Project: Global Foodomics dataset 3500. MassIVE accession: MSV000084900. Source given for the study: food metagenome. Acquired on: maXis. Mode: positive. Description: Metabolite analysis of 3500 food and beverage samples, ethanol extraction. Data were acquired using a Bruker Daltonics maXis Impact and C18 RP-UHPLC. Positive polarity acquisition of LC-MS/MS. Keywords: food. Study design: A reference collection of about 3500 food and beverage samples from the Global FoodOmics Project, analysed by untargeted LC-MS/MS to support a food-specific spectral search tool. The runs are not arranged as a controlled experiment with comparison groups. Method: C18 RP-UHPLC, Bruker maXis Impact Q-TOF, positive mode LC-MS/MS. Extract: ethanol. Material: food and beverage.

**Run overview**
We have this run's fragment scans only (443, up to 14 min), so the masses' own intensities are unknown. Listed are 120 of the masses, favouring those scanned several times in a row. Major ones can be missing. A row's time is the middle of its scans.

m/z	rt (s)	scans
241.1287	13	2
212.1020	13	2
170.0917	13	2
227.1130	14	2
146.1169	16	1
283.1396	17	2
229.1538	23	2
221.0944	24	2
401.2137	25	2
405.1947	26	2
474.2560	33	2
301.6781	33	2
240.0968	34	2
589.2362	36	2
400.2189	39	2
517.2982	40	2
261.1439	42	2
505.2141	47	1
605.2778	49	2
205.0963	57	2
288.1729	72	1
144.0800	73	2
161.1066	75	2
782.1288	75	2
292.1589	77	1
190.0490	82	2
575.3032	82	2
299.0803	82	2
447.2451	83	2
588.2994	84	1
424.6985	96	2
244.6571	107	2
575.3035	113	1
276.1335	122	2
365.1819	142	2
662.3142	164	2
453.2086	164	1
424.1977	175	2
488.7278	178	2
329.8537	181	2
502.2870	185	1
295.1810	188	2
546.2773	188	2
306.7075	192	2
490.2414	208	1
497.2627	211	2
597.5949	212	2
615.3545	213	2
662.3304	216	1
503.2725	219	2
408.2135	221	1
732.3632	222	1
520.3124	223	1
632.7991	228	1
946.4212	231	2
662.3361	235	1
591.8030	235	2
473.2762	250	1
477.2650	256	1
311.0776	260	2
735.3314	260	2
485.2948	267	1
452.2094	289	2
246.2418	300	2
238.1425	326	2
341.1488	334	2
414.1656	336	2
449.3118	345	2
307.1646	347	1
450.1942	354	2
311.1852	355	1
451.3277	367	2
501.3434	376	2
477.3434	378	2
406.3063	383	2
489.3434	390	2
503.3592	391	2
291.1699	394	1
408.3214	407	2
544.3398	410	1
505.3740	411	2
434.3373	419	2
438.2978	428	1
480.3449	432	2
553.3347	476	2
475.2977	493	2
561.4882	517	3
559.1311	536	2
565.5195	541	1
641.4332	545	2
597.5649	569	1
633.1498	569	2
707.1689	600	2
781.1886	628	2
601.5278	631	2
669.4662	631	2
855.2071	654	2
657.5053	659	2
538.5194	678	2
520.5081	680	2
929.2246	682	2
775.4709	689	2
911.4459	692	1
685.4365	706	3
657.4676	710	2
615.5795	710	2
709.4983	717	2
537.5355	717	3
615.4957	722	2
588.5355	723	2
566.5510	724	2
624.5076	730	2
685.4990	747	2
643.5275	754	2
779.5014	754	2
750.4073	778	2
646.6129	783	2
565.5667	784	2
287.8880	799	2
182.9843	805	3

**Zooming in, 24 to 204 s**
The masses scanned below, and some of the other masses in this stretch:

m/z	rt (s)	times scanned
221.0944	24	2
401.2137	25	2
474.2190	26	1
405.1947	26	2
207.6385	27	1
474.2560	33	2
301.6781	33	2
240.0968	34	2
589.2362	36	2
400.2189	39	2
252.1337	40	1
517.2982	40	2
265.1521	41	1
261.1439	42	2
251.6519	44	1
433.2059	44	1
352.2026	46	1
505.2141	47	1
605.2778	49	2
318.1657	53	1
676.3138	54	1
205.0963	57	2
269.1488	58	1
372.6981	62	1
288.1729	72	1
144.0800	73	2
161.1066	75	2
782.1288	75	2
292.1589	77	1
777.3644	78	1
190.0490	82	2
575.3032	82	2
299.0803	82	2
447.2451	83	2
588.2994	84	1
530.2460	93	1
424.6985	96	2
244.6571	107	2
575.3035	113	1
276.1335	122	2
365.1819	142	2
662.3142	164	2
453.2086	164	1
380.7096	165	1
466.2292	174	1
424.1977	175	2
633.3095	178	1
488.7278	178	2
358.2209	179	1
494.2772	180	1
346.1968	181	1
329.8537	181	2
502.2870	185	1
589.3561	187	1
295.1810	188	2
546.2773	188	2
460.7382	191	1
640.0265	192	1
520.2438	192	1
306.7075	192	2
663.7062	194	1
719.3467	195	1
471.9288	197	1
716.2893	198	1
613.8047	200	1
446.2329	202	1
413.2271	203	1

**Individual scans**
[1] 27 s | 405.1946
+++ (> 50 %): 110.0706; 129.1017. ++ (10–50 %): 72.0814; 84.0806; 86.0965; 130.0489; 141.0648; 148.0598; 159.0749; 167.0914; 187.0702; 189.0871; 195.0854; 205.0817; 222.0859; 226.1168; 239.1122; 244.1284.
Small ions: 86.0965 C5H12N+, 84.0806 C5H10N+, 72.0814 C4H10N+. Possible markers: 86.0965 (leucine or isoleucine immonium), 84.0806 (lysine or pipecolate immonium).

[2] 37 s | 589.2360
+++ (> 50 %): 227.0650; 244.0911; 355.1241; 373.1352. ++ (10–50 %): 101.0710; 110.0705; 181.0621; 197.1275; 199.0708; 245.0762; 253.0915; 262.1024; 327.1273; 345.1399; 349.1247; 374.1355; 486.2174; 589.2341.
Small ions: 101.0710 C4H9N2O+.

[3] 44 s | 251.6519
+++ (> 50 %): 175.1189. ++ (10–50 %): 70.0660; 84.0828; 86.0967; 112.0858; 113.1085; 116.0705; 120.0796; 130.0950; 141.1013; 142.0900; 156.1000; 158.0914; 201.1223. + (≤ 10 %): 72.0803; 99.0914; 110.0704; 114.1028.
Unassigned.

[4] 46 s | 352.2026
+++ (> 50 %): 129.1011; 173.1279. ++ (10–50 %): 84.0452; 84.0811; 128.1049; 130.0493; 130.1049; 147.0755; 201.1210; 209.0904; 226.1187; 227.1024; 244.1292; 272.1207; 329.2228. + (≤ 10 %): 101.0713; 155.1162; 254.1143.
Small ions: 101.0713 C4H9N2O+, 84.0811 C5H10N+, 84.0452 C4H6NO+. Possible markers: 84.0811 (lysine or pipecolate immonium), 84.0452 (glutamate or glutamine fragment).

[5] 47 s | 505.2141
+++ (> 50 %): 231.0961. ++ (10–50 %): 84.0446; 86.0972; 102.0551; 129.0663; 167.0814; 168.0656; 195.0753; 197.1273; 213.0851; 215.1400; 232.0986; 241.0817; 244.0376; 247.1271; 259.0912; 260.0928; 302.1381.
C20H33N4O11+; most likely C20H32N4O11 as [M+H]+. No structure assigned. (p = 0.98). Class: Polypeptides.
Peak formulas, by exact mass:
- 84.0446: C4H6NO+
- 86.0972: C5H12N+
- 102.0551: C4H8NO2+
- 129.0663: C5H9N2O2+
- 167.0814: C8H11N2O2+
- 168.0656: C8H10NO3+
- 195.0753: C9H11N2O3+
- 197.1273: C10H17N2O2+
- 213.0851: C9H13N2O4+
- 231.0961: C9H15N2O5+
- 241.0817: C10H13N2O5+
- 247.1271: C10H19N2O5+
- 259.0912: C10H15N2O6+
- 302.1381: C17H20NO4+
Chance of each structure for C20H32N4O11 [M+H]+:
- CC(C)CC(NC(=O)C(CCC(=O)O)NC(=O)C(N)CCC(=O)O)C(=O)NC(CC(=O)O)C(=O)O (in silico): 0.14
- CCC(C)C(NC(=O)C(CCC(=O)O)NC(=O)C(N)CCC(=O)O)C(=O)NC(CC(=O)O)C(=O)O (in silico): 0.06
- not listed: 0.80

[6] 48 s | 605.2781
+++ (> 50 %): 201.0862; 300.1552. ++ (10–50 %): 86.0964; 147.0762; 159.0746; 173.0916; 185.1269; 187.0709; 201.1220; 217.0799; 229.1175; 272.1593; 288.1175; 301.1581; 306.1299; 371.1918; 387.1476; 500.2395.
C24H41N6O12+; most likely C24H40N6O12 as [M+H]+. No structure assigned. (p = 0.98). Class: Polypeptides.
Peak formulas, by exact mass:
- 86.0964: C5H12N+
- 147.0762: C5H11N2O3+
- 173.0916: C7H13N2O3+
- 185.1269: C9H17N2O2+
- 201.1220: C9H17N2O3+
- 217.0799: C8H13N2O5+
- 272.1593: C12H22N3O4+
- 288.1175: C11H18N3O6+
- 300.1552: C13H22N3O5+
- 500.2395: C19H38N3O12+

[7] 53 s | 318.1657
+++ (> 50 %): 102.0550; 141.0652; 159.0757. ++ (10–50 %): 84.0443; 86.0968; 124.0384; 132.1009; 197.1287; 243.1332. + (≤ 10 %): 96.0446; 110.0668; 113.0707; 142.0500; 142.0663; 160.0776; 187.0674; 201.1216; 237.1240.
C13H24N3O6+; most likely C13H23N3O6 as [M+H]+. No structure assigned. (p = 0.99). Class: Carboxylic acids and derivatives.
Peak formulas, by exact mass:
- 84.0443: C4H6NO+
- 86.0968: C5H12N+
- 96.0446: C5H6NO+
- 102.0550: C4H8NO2+
- 113.0707: C5H9N2O+
- 124.0384: C6H6NO2+
- 132.1009: C6H14NO2+
- 141.0652: C6H9N2O2+
- 142.0500: C6H8NO3+
- 159.0757: C6H11N2O3+
- 197.1287: C10H17N2O2+
- 201.1216: C9H17N2O3+
- 237.1240: C12H17N2O3+
- 243.1332: C11H19N2O4+ (C2H5NO2 lost)
Chance of each structure for C13H23N3O6 [M+H]+:
- Gly-Glu-Leu, CC(C)CC(NC(=O)C(CCC(=O)O)NC(=O)CN)C(=O)O: 0.12
- Gly-Glu-Ile, CCC(C)C(NC(=O)C(CCC(=O)O)NC(=O)CN)C(=O)O: 0.08
- not listed: 0.80

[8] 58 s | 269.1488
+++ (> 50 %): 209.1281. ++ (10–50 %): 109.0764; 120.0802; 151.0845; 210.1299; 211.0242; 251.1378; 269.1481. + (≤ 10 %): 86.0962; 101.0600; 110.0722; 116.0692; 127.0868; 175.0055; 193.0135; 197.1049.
C13H21N2O4+; most likely C13H20N2O4 as [M+H]+. No structure assigned. (p = 0.95).
Peak formulas, by exact mass:
- 86.0962: C5H12N+
- 101.0600: C5H9O2+
- 109.0764: C6H9N2+
- 116.0692: C5H10NO2+
- 120.0802: C8H10N+
- 127.0868: C6H11N2O+
- 151.0845: C8H11N2O+
- 197.1049: C13H13N2+
- 209.1281: C11H17N2O2+ (C2H4O2 lost)
- 251.1378: C13H19N2O3+ (H2O lost)
- 269.1481: C13H21N2O4+ (precursor)

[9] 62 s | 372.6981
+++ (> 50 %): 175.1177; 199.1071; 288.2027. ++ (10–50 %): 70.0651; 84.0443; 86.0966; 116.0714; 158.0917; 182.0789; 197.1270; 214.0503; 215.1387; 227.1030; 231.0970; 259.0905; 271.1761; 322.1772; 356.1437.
Small ions: 116.0714 C5H10NO2+, 86.0966 C5H12N+, 84.0443 C4H6NO+, 70.0651 C4H8N+. Possible markers: 86.0966 (leucine or isoleucine immonium), 84.0443 (glutamate or glutamine fragment), 70.0651 (proline immonium).

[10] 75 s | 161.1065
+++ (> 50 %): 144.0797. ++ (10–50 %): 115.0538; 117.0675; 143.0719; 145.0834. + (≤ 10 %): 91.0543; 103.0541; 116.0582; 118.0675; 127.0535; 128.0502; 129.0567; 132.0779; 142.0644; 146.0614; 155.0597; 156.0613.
Ion formula C10H13N2+; adduct and structure open. (p = 1.00). Class: Indoles and derivatives.
Peak formulas, by exact mass:
- 91.0543: C7H7+ (C3H6N2 lost)
- 103.0541: C8H7+ (C2H6N2 lost)
- 115.0538: C9H7+ (CH6N2 lost)
- 144.0797: C10H10N+ (NH3 lost)

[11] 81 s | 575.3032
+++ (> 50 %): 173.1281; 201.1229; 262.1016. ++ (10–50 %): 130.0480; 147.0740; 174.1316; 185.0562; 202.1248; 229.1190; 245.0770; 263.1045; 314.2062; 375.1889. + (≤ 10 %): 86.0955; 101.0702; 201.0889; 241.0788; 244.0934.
C24H43N6O10+; most likely C24H42N6O10 as [M+H]+. No structure assigned. (p = 0.98). Class: Carboxylic acids and derivatives.
Peak formulas, by exact mass:
- 86.0955: C5H12N+
- 101.0702: C4H9N2O+
- 173.1281: C8H17N2O2+
- 201.1229: C9H17N2O3+
- 262.1016: C9H16N3O6+
- 314.2062: C15H28N3O4+
- 375.1889: C15H27N4O7+

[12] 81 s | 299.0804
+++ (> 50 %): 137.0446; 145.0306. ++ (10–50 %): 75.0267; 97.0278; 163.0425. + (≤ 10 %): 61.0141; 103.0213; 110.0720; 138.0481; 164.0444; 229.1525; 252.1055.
Putatively 5'-Methylthioinosine (C11H14N4O4S, [M+H]+): CSCC1OC(n2cnc3c(=O)[nH]cnc32)C(O)C1O.
Peak formulas, by exact mass:
- 75.0267: C3H7S+
- 97.0278: C5H5O2+
- 103.0213: C4H7OS+
- 137.0446: C5H5N4O+ (*n1cnc2c(=O)[nH]cnc21)
- 145.0306: C6H9O2S+
- 163.0425: C6H11O3S+ (*C1OC(CSC)C(O)C1O)

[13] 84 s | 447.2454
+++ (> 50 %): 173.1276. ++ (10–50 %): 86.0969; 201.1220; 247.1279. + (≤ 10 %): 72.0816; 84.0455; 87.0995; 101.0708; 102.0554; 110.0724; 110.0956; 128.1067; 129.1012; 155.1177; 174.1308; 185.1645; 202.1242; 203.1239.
C19H35N4O8+; most likely C19H34N4O8 as [M+H]+. No structure assigned. (p = 0.98).
Peak formulas, by exact mass:
- 72.0816: C4H10N+
- 86.0969: C5H12N+
- 101.0708: C4H9N2O+
- 128.1067: C7H14NO+
- 129.1012: C6H13N2O+
- 173.1276: C8H17N2O2+
- 185.1645: C10H21N2O+
- 201.1220: C9H17N2O3+
- 247.1279: C10H19N2O5+

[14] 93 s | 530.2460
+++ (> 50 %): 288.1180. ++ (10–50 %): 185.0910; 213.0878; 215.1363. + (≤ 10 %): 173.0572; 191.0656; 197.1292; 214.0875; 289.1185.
Ion formula C22H36N5O10+; adduct and structure open. (p = 1.00). Class: Polypeptides.
Peak formulas, by exact mass:
- 185.0910: C8H13N2O3+
- 191.0656: C6H11N2O5+
- 197.1292: C10H17N2O2+
- 213.0878: C9H13N2O4+
- 214.0875: C13H12NO2+
- 288.1180: C11H18N3O6+

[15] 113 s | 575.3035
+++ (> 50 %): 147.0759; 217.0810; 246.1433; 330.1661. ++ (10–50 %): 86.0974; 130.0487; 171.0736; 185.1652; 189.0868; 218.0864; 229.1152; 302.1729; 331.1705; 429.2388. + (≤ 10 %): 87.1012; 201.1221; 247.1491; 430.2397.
C24H43N6O10+; most likely C24H42N6O10 as [M+H]+. No structure assigned. (p = 1.00). Class: Carboxylic acids and derivatives.
Peak formulas, by exact mass:
- 86.0974: C5H12N+
- 130.0487: C5H8NO3+
- 147.0759: C5H11N2O3+
- 185.1652: C10H21N2O+
- 201.1221: C9H17N2O3+
- 246.1433: C10H20N3O4+
- 302.1729: C18H24NO3+
- 330.1661: C14H24N3O6+
- 429.2388: C17H37N2O10+

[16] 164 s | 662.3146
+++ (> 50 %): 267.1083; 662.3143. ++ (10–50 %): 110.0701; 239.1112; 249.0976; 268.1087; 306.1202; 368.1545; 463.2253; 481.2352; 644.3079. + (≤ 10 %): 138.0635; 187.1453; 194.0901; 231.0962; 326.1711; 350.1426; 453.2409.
C30H44N7O10+; most likely C30H43N7O10 as [M+H]+. No structure assigned. (p = 0.99). Class: Polypeptides.
Peak formulas, by exact mass:
- 110.0701: C5H8N3+
- 662.3143: C30H44N7O10+ (precursor)
Chance of each structure for C30H43N7O10 [M+H]+:
- CC(C)CC(NC(=O)C(NC(=O)C(CCC(=O)O)NC(=O)C(N)Cc1cnc[nH]1)C(C)O)C(=O)NC(Cc1ccc(O)cc1)C(=O)O (in silico): 0.15
- not listed: 0.85

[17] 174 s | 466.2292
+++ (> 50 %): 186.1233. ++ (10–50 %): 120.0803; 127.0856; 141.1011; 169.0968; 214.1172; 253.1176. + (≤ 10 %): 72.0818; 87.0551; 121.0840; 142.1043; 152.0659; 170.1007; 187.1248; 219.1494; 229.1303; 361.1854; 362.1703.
C21H32N5O7+; most likely C21H31N5O7 as [M+H]+. No structure assigned. (p = 0.98). Class: Polypeptides.
Peak formulas, by exact mass:
- 72.0818: C4H10N+
- 120.0803: C8H10N+
- 127.0856: C6H11N2O+
- 141.1011: C7H13N2O+
- 169.0968: C8H13N2O2+
- 186.1233: C8H16N3O2+
- 214.1172: C9H16N3O3+
- 253.1176: C12H17N2O4+
- 361.1854: C18H25N4O4+
Chance of each structure for C21H31N5O7 [M+H]+:
- CC(C)C(NC(=O)C(N)CC(N)=O)C(=O)NC(Cc1ccccc1)C(=O)NC(CO)C(=O)O (in silico): 0.21
- not listed: 0.79

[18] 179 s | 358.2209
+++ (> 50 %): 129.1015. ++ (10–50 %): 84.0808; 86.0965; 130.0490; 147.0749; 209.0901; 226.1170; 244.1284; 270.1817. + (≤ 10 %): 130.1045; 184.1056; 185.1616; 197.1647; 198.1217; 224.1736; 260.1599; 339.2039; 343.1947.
Small ions: 147.0749 C5H11N2O3+, 86.0965 C5H12N+, 84.0808 C5H10N+. Possible markers: 86.0965 (leucine or isoleucine immonium), 84.0808 (lysine or pipecolate immonium).

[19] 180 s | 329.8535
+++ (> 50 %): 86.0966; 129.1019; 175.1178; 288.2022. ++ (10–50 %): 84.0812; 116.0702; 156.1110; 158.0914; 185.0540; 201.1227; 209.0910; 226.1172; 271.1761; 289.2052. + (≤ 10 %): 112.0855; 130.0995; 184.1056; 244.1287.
Small ions: 116.0702 C5H10NO2+, 86.0966 C5H12N+, 84.0812 C5H10N+. Possible markers: 86.0966 (leucine or isoleucine immonium), 84.0812 (lysine or pipecolate immonium).

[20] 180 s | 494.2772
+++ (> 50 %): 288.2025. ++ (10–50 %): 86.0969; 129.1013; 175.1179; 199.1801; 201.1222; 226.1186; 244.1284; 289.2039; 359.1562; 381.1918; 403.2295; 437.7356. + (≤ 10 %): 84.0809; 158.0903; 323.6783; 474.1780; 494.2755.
Small ions: 86.0969 C5H12N+, 84.0809 C5H10N+. Possible markers: 86.0969 (leucine or isoleucine immonium).

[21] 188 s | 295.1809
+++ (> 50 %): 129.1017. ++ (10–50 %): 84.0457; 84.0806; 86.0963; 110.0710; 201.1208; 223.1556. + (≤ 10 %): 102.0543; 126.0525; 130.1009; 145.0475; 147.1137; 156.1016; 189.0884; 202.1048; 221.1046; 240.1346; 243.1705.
Tentative formulas, best first: C19H23N2O+ 0.79. If right, neutral C19H22N2O, [M+H]+. Under C19H23N2O+: assigned product ions: 221.1046 C15H13N2+, 129.1017 C6H13N2O+, 86.0963 C5H12N+, 84.0806 C5H10N+.

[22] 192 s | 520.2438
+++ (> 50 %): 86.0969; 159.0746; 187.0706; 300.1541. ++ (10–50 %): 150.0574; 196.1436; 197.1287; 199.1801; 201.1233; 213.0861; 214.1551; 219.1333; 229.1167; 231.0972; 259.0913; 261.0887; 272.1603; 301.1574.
Tentative formulas, best first: C29H34N3O6+ 0.18. Small ions: 86.0969 C5H12N+. Possible markers: 86.0969 (leucine or isoleucine immonium).

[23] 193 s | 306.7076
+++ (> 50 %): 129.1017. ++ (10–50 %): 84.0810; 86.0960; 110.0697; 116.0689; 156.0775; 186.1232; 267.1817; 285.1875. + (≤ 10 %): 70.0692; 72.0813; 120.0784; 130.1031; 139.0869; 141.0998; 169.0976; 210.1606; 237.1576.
Small ions: 86.0960 C5H12N+, 84.0810 C5H10N+, 72.0813 C4H10N+. Possible markers: 84.0810 (lysine or pipecolate immonium).

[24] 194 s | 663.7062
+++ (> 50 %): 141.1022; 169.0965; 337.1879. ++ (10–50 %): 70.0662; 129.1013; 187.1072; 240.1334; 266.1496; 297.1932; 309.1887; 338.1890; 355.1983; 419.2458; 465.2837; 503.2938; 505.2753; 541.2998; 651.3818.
Small ions: 70.0662 C4H8N+.

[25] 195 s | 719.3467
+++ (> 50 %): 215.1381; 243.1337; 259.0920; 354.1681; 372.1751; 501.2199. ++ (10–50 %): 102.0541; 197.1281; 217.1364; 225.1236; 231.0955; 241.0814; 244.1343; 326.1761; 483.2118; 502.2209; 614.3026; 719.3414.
C30H51N6O14+; most likely C30H50N6O14 as [M+H]+. No structure assigned. (p = 0.94). Class: Polypeptides.
Peak formulas, by exact mass:
- 102.0541: C4H8NO2+
- 197.1281: C10H17N2O2+
- 215.1381: C10H19N2O3+
- 225.1236: C11H17N2O3+
- 231.0955: C9H15N2O5+
- 483.2118: C14H35N4O14+
- 614.3026: C27H44N5O11+
- 719.3414: C30H51N6O14+ (precursor)

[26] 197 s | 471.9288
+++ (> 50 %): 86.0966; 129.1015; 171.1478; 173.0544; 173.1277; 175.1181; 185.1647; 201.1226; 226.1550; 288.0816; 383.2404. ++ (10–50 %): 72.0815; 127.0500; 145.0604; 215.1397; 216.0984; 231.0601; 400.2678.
Small ions: 86.0966 C5H12N+, 72.0815 C4H10N+. Possible markers: 86.0966 (leucine or isoleucine immonium).

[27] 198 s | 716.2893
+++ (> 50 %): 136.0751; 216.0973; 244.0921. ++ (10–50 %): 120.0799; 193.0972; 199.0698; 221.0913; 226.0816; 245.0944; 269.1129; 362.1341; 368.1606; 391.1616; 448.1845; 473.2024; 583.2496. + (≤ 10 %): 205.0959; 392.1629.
C32H42N7O12+; most likely C32H41N7O12 as [M+H]+. No structure assigned. (p = 0.92).
Peak formulas, by exact mass:
- 120.0799: C8H10N+
- 136.0751: C8H10NO+
- 193.0972: C10H13N2O2+
- 199.0698: C8H11N2O4+
- 205.0959: C11H13N2O2+
- 221.0913: C11H13N2O3+
Chance of each structure for C32H41N7O12 [M+H]+:
- NC(=O)CC(N)C(=O)NC(CCC(=O)O)C(=O)NC(Cc1ccccc1)C(=O)NCC(=O)NC(Cc1ccc(O)cc1)C(=O)NC(CO)C(=O)O (in silico): 0.20
- not listed: 0.80

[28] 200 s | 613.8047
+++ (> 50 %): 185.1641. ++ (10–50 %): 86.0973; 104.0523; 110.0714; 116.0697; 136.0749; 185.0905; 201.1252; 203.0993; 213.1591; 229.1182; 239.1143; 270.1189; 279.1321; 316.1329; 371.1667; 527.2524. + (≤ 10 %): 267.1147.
Small ions: 116.0697 C5H10NO2+, 86.0973 C5H12N+. Possible markers: 86.0973 (leucine or isoleucine immonium).

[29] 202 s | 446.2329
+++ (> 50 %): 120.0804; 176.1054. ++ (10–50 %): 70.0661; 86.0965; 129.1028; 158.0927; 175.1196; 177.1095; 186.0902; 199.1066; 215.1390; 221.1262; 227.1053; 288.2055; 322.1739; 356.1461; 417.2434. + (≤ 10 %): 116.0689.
Small ions: 129.1028 C6H13N2O+, 120.0804 C8H10N+, 116.0689 C5H10NO2+, 86.0965 C5H12N+, 70.0661 C4H8N+. Possible markers: 120.0804 (phenylalanine immonium).

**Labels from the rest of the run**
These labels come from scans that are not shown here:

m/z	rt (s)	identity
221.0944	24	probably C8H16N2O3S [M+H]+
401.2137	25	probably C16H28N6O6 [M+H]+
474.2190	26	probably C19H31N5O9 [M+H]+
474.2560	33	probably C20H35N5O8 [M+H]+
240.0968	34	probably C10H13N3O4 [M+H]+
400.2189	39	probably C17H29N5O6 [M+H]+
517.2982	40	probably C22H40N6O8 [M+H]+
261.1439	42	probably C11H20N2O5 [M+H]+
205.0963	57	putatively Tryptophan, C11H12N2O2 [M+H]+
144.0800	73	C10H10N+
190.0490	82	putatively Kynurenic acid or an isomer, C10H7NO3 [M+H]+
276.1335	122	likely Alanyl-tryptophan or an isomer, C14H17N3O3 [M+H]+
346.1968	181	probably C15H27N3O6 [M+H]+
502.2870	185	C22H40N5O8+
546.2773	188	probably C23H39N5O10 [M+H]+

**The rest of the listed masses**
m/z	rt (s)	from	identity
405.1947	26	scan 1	unlabelled
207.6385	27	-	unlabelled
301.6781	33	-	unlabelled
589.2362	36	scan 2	unlabelled
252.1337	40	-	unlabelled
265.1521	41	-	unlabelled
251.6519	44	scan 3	unlabelled
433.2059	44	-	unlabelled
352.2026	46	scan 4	unlabelled
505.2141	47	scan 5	probably C20H32N4O11 [M+H]+
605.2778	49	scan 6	probably C24H40N6O12 [M+H]+
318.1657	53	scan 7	probably C13H23N3O6 [M+H]+
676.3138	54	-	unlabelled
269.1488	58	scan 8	probably C13H20N2O4 [M+H]+
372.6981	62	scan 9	unlabelled
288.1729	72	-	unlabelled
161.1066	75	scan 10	C10H13N2+
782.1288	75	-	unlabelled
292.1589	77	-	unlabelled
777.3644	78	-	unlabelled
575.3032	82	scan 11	probably C24H42N6O10 [M+H]+
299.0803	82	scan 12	putatively 5'-Methylthioinosine, C11H14N4O4S [M+H]+
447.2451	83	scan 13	probably C19H34N4O8 [M+H]+
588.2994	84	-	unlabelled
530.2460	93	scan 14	C22H36N5O10+
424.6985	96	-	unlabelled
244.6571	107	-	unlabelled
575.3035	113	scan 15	probably C24H42N6O10 [M+H]+
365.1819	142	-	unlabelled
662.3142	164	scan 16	probably C30H43N7O10 [M+H]+
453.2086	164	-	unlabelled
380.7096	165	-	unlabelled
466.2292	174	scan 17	probably C21H31N5O7 [M+H]+
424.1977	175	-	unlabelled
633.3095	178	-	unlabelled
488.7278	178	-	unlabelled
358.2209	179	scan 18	unlabelled
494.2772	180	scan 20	unlabelled
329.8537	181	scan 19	unlabelled
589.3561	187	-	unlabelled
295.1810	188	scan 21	unlabelled
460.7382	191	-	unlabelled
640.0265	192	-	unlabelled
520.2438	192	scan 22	unlabelled
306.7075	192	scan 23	unlabelled
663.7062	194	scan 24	unlabelled
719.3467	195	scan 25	probably C30H50N6O14 [M+H]+
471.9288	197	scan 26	unlabelled
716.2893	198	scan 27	probably C32H41N7O12 [M+H]+
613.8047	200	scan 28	unlabelled
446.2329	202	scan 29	unlabelled
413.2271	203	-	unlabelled